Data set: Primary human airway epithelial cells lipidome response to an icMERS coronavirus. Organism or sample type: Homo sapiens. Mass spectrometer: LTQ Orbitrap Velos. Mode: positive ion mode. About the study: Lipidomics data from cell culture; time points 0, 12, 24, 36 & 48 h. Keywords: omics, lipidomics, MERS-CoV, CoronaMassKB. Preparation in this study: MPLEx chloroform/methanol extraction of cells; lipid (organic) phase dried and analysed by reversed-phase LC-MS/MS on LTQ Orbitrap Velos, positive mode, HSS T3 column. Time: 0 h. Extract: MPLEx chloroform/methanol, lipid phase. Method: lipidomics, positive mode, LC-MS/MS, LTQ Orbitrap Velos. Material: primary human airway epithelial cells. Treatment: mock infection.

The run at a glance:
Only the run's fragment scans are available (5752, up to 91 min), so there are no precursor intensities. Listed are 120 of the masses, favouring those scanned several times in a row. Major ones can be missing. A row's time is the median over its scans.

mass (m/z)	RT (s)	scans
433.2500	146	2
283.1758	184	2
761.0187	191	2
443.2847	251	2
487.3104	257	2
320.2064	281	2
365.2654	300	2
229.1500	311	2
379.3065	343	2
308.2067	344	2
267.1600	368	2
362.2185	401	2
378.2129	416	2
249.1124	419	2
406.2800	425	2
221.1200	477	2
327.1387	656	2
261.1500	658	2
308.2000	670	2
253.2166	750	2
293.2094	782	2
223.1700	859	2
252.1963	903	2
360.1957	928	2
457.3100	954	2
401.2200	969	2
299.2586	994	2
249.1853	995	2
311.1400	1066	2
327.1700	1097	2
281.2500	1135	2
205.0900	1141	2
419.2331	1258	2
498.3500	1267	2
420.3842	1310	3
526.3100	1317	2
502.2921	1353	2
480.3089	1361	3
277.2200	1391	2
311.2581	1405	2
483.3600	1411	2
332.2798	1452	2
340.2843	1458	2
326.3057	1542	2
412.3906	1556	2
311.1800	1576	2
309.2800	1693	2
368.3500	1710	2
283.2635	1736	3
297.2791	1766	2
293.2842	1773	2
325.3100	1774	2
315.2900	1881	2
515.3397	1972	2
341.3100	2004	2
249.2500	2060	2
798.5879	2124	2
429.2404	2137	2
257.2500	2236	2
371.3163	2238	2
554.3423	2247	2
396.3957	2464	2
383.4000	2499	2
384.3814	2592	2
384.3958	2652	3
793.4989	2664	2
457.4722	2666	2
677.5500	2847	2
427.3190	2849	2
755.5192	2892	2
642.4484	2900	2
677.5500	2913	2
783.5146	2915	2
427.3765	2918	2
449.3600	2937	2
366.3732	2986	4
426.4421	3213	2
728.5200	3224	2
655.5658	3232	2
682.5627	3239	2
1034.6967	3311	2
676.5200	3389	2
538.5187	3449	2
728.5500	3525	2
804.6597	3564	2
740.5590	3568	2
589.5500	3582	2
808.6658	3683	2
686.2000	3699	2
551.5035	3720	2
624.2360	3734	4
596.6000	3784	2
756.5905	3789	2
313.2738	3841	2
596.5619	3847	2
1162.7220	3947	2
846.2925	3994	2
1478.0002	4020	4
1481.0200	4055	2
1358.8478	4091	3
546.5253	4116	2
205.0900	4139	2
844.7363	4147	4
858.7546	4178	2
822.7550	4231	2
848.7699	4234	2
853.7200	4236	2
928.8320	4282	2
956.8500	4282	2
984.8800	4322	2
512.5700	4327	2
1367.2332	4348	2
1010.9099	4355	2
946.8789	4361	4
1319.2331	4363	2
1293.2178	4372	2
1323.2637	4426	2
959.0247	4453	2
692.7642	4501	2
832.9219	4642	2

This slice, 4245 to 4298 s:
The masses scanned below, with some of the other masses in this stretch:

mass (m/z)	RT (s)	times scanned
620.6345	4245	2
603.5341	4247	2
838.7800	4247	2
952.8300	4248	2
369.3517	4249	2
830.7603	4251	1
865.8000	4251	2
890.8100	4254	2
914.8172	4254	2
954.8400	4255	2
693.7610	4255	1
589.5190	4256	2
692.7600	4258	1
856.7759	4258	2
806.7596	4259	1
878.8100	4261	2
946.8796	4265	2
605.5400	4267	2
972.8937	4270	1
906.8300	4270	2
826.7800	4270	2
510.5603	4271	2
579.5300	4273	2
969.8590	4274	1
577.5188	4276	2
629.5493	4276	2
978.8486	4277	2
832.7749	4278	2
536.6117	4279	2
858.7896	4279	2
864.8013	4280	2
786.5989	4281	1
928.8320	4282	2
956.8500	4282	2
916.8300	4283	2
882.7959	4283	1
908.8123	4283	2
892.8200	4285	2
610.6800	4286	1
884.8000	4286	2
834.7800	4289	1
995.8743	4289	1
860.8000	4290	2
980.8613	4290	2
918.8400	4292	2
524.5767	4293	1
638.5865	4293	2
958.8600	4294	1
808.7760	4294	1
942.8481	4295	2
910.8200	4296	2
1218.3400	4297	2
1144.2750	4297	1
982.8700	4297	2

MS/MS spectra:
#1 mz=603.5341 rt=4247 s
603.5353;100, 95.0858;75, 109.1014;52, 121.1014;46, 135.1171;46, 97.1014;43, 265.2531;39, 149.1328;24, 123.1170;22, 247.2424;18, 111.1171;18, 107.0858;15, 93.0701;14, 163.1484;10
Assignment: Composition C39H71O4+; not identified further. Class: Glycerolipids.
Annotated peaks:
  93.0701 C7H9+
  95.0858 C7H11+
  97.1014 C7H13+
  107.0858 C8H11+
  109.1014 C8H13+
  111.1171 C8H15+
  121.1014 C9H13+
  123.1170 C9H15+
  135.1171 C10H15+
  149.1328 C11H17+
  163.1484 C12H19+
  247.2424 C18H31+
  265.2531 C18H33O+
  603.5353 C39H71O4+ (precursor)

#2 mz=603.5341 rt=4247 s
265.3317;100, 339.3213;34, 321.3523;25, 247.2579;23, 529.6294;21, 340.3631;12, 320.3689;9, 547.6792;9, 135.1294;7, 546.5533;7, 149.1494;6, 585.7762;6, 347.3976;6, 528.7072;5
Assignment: Ion formula probably C39H71O4+.

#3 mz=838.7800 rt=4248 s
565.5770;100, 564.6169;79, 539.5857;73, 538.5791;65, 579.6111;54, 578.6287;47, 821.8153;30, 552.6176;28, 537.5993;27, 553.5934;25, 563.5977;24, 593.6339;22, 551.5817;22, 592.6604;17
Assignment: Ion formula probably C52H102NO6+. What was isolated is the M+2 isotope of that ion.

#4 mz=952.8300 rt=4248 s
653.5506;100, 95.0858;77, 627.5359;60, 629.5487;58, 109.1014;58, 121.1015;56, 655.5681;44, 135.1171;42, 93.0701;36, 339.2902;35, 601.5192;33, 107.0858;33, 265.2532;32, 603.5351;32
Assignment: [M+NH4]+ of TG 58:6, C61H106O6 (rule-based lipid annotation). Sum composition; the individual chains are not resolved.
Annotated peaks:
  93.0701 C7H9+
  95.0858 C7H11+
  107.0858 C8H11+
  109.1014 C8H13+
  121.1015 C9H13+
  135.1171 C10H15+
  265.2532 C18H33O+
  339.2902 C21H39O3+
  601.5192 C39H69O4+
  603.5351 C39H71O4+
  627.5359 C41H71O4+
  629.5487 C41H73O4+
  653.5506 C43H73O4+
  655.5681 C43H75O4+

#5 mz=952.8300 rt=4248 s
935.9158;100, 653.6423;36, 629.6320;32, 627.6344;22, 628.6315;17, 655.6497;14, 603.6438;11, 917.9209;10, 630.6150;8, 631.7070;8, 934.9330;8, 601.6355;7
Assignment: Ion formula probably C61H110NO6+.

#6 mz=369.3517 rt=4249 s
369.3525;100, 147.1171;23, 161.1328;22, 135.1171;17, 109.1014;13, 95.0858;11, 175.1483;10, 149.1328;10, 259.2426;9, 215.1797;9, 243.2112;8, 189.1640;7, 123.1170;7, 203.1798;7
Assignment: Composition C27H45+; not identified further. Class: Steroids and steroid derivatives.
Annotated peaks:
  95.0858 C7H11+
  109.1014 C8H13+
  123.1170 C9H15+
  135.1171 C10H15+
  147.1171 C11H15+
  149.1328 C11H17+
  161.1328 C12H17+
  175.1483 C13H19+
  189.1640 C14H21+
  203.1798 C15H23+
  215.1797 C16H23+
  243.2112 C18H27+
  259.2426 C19H31+
  369.3525 C27H45+ (precursor)

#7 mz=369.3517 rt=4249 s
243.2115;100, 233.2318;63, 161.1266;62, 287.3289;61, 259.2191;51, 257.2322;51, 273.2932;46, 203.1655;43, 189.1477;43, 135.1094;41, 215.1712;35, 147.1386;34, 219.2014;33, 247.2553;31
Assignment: Ion formula probably C27H45+. Much of the strong signal is not assigned to this ion.

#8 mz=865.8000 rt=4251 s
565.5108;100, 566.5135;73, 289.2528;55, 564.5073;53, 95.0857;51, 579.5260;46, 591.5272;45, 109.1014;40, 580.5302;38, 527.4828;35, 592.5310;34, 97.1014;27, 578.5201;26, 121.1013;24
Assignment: Best formula C53H101NO6 as [M+NH4]+; not identified further.
Annotated peaks:
  95.0857 C7H11+
  97.1014 C7H13+
  109.1014 C8H13+
  121.1013 C9H13+
  289.2528 C20H33O+
  566.5135 C35H68NO4+
  580.5302 C36H70NO4+
  592.5310 C37H70NO4+

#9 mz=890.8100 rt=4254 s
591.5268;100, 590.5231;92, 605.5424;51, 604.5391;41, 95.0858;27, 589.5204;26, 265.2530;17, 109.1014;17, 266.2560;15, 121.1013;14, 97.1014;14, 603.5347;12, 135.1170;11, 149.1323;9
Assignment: Ion formula probably C56H106NO6+. What was isolated is the M+2 isotope of that ion.

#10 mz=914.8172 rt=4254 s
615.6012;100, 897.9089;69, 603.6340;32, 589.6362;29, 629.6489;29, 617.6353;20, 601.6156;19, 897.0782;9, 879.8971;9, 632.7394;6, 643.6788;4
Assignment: Ion formula probably C58H108NO6+. Much of the strong signal is not assigned to this ion.

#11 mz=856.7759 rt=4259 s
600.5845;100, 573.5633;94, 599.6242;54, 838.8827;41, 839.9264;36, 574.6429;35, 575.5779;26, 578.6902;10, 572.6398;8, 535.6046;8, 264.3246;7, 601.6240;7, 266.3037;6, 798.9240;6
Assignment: Ion formula probably C55H102NO5+.
Annotated peaks:
  573.5633 C39H73O2+
  575.5779 C39H75O2+
  600.5845 C41H76O2+•

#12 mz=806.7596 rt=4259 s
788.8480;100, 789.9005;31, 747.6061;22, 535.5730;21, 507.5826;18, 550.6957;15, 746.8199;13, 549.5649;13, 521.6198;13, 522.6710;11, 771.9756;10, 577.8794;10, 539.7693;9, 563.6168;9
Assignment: Ion formula probably C51H100NO5+.

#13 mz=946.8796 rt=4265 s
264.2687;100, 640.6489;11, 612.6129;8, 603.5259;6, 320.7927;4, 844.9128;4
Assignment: Composition C60H116NO6+; not identified further. Class: Glycerolipids.
Annotated peaks:
  264.2687 C18H34N+

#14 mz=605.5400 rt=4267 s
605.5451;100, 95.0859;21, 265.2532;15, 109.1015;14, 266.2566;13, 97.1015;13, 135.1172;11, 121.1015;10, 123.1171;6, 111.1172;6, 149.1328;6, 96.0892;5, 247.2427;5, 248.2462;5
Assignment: Small ions: 149.1328 C11H17+, 135.1172 C10H15+, 123.1171 C9H15+, 121.1015 C9H13+, 111.1172 C8H15+, 109.1015 C8H13+, 97.1015 C7H13+, 95.0859 C7H11+. Ranked ion formulas (unconfirmed): C41H69N2O+ 0.11. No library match.

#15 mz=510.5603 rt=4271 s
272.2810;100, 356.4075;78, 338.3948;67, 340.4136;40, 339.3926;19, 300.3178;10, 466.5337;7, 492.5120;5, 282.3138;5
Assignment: Composition C34H72NO+; not identified further. This scan alone may not settle the call. Much of the strong signal is not assigned to this ion.

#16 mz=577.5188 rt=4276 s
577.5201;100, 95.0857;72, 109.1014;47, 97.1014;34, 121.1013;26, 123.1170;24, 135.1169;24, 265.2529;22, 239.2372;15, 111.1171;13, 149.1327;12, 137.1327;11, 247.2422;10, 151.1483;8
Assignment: Composition C37H69O4+; not identified further. Class: Glycerolipids.
Annotated peaks:
  95.0857 C7H11+
  97.1014 C7H13+
  109.1014 C8H13+
  111.1171 C8H15+
  121.1013 C9H13+
  123.1170 C9H15+
  135.1169 C10H15+
  137.1327 C10H17+
  149.1327 C11H17+
  151.1483 C11H19+
  239.2372 C16H31O+
  247.2422 C18H31+
  265.2529 C18H33O+
  577.5201 C37H69O4+ (precursor)

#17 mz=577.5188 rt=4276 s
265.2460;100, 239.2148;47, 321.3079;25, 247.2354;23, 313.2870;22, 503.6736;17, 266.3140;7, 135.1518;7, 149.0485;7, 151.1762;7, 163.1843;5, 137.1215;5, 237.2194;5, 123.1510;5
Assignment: Composition C37H69O4+; not identified further. This scan alone may not settle the call.

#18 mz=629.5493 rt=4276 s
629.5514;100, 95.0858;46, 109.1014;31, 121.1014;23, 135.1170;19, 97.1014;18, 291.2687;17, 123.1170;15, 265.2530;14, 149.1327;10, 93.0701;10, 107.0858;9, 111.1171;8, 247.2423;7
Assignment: Ion formula probably C41H73O4+.
Annotated peaks:
  93.0701 C7H9+
  95.0858 C7H11+
  97.1014 C7H13+
  107.0858 C8H11+
  109.1014 C8H13+
  111.1171 C8H15+
  121.1014 C9H13+
  123.1170 C9H15+
  135.1170 C10H15+
  149.1327 C11H17+
  247.2423 C18H31+
  265.2530 C18H33O+
  291.2687 C20H35O+
  629.5514 C41H73O4+ (precursor)

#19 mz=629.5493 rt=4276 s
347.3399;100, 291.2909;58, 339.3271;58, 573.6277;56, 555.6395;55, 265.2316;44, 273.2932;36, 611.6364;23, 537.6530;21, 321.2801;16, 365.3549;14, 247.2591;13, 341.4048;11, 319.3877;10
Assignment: Composition C41H73O4+; not identified further. This scan alone may not settle the call. Much of the strong signal is not assigned to this ion.

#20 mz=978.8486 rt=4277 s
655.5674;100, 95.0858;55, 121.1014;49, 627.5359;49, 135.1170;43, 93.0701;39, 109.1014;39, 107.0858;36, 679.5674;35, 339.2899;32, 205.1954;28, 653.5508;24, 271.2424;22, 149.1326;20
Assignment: [M+NH4]+ of TG 60:7, C63H108O6 (rule-based lipid annotation). Only the total of carbons and double bonds is known.
Annotated peaks:
  93.0701 C7H9+
  95.0858 C7H11+
  107.0858 C8H11+
  109.1014 C8H13+
  121.1014 C9H13+
  135.1170 C10H15+
  149.1326 C11H17+
  205.1954 C15H25+
  271.2424 C20H31+
  339.2899 C21H39O3+
  627.5359 C41H71O4+
  653.5508 C43H73O4+
  655.5674 C43H75O4+
  679.5674 C45H75O4+

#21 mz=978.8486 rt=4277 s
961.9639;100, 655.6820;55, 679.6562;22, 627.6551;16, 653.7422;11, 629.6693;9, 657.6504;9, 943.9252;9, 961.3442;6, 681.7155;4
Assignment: Ion formula probably C63H112NO6+.

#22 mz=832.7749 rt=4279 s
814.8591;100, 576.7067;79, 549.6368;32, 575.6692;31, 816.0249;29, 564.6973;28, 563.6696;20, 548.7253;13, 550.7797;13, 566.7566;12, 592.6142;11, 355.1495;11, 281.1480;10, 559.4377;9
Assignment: Ion formula probably C53H102NO5+.

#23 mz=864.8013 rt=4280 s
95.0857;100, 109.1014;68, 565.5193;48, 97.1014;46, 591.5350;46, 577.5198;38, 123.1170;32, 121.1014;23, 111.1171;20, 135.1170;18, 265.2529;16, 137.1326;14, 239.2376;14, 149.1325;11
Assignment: [M+NH4]+ of TG 51:1, C54H102O6 (rule-based lipid annotation).
Annotated peaks:
  95.0857 C7H11+
  97.1014 C7H13+
  109.1014 C8H13+
  111.1171 C8H15+
  121.1014 C9H13+
  123.1170 C9H15+
  135.1170 C10H15+
  137.1326 C10H17+
  149.1325 C11H17+
  239.2376 C16H31O+
  265.2529 C18H33O+
  565.5193 C36H69O4+
  577.5198 C37H69O4+
  591.5350 C38H71O4+

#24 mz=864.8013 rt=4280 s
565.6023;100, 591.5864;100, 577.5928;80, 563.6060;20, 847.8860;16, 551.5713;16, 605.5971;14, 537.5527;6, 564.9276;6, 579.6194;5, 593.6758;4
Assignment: Ion formula probably C54H106NO6+.

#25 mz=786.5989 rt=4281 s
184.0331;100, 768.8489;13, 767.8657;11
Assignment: Ion formula probably C44H85NO8P+.

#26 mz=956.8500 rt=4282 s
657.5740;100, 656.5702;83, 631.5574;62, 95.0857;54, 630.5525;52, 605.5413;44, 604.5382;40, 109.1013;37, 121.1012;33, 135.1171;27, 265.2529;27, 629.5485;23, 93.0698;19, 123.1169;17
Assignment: Small ions: 135.1171 C10H15+, 123.1169 C9H15+, 121.1012 C9H13+, 109.1013 C8H13+, 95.0857 C7H11+, 93.0698 C7H9+. Formula: undetermined. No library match.

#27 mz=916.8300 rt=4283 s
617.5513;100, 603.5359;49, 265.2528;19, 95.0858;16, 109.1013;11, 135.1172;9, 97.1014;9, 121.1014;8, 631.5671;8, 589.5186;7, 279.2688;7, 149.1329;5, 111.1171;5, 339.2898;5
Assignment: [M+NH4]+ of TG 55:3, C58H106O6 (rule-based lipid annotation).
Annotated peaks:
  95.0858 C7H11+
  97.1014 C7H13+
  109.1013 C8H13+
  111.1171 C8H15+
  121.1014 C9H13+
  135.1172 C10H15+
  149.1329 C11H17+
  265.2528 C18H33O+
  279.2688 C19H35O+
  339.2898 C21H39O3+
  589.5186 C38H69O4+
  603.5359 C39H71O4+
  617.5513 C40H73O4+
  631.5671 C41H75O4+

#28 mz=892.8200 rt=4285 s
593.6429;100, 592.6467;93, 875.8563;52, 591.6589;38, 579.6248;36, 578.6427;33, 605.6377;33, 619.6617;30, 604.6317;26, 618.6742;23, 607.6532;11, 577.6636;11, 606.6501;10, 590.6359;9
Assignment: Ion formula probably C56H108NO6+. What was isolated is the M+2 isotope of that ion.

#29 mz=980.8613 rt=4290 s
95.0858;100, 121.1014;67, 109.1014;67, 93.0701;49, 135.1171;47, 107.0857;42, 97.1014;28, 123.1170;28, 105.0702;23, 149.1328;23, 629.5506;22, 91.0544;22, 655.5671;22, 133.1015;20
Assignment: Level 3: TG 60:6 | C63H110O6 | [M+NH4]+.
Annotated peaks:
  91.0544 C7H7+
  93.0701 C7H9+
  95.0858 C7H11+
  97.1014 C7H13+
  105.0702 C8H9+
  107.0857 C8H11+
  109.1014 C8H13+
  121.1014 C9H13+
  123.1170 C9H15+
  133.1015 C10H13+
  135.1171 C10H15+
  149.1328 C11H17+
  629.5506 C41H73O4+
  655.5671 C43H75O4+

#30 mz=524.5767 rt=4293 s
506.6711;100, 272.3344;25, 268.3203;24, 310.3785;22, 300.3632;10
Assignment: Ion formula probably C35H74NO+.

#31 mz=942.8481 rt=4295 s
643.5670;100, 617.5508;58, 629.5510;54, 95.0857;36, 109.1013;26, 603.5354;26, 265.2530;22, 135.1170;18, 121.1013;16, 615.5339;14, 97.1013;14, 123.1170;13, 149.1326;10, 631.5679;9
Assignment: Level 3: TG 57:4 | C60H108O6 | [M+NH4]+. Only the total of carbons and double bonds is known.
Annotated peaks:
  95.0857 C7H11+
  97.1013 C7H13+
  109.1013 C8H13+
  121.1013 C9H13+
  123.1170 C9H15+
  135.1170 C10H15+
  149.1326 C11H17+
  265.2530 C18H33O+
  603.5354 C39H71O4+
  615.5339 C40H71O4+
  617.5508 C40H73O4+
  629.5510 C41H73O4+
  631.5679 C41H75O4+
  643.5670 C42H75O4+

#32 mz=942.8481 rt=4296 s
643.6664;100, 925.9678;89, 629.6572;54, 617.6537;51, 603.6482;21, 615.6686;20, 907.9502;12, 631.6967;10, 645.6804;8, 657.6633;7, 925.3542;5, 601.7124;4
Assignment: Composition C60H112NO6+; not identified further. Class: Glycerolipids.
Annotated peaks:
  603.6482 C42H83O+
  629.6572 C44H85O+

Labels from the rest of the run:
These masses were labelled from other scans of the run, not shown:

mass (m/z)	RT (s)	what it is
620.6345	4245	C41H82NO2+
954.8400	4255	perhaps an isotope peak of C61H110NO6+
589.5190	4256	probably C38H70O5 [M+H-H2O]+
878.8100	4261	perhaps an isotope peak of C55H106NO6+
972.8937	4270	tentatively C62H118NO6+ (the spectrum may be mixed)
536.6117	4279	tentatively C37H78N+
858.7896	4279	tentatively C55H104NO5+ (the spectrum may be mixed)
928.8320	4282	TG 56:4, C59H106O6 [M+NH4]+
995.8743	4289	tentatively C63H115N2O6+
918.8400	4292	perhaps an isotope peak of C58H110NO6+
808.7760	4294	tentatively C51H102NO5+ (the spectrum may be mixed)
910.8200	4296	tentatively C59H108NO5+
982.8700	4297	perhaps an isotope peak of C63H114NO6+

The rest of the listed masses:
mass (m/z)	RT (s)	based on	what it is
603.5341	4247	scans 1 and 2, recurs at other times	C39H71O4+ (perhaps background, or a peak's tail)
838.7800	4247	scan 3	perhaps an isotope peak of C52H102NO6+
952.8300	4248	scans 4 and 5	TG 58:6, C61H106O6 [M+NH4]+
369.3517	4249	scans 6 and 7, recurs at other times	C27H45+ (perhaps background, or a peak's tail)
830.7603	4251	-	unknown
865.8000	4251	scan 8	probably C53H101NO6 [M+NH4]+
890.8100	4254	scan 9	perhaps an isotope peak of C56H106NO6+
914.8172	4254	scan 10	tentatively C58H108NO6+ (the spectrum may be mixed)
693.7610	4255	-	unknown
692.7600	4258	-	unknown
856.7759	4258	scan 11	tentatively C55H102NO5+
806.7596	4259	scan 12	tentatively C51H100NO5+
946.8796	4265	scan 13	C60H116NO6+
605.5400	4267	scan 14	unknown
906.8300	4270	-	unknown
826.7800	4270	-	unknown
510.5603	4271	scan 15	probably C34H72NO+ (the spectrum may be mixed)
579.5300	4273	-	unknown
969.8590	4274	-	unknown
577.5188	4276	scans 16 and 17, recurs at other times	C37H69O4+ (perhaps background, or a peak's tail)
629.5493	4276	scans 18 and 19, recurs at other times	tentatively C41H73O4+ (perhaps background, or a peak's tail)
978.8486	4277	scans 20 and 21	TG 60:7, C63H108O6 [M+NH4]+
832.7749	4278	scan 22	tentatively C53H102NO5+
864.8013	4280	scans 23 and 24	TG 51:1, C54H102O6 [M+NH4]+
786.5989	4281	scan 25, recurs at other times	tentatively C44H85NO8P+ (perhaps background, or a peak's tail)
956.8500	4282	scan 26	unknown
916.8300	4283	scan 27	TG 55:3, C58H106O6 [M+NH4]+
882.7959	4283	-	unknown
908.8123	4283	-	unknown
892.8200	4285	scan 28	perhaps an isotope peak of C56H108NO6+
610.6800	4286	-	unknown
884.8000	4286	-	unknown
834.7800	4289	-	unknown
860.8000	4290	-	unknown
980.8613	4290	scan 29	TG 60:6, C63H110O6 [M+NH4]+
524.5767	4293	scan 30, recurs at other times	tentatively C35H74NO+ (perhaps background, or a peak's tail)
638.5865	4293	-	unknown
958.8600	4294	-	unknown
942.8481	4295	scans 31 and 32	TG 57:4, C60H108O6 [M+NH4]+
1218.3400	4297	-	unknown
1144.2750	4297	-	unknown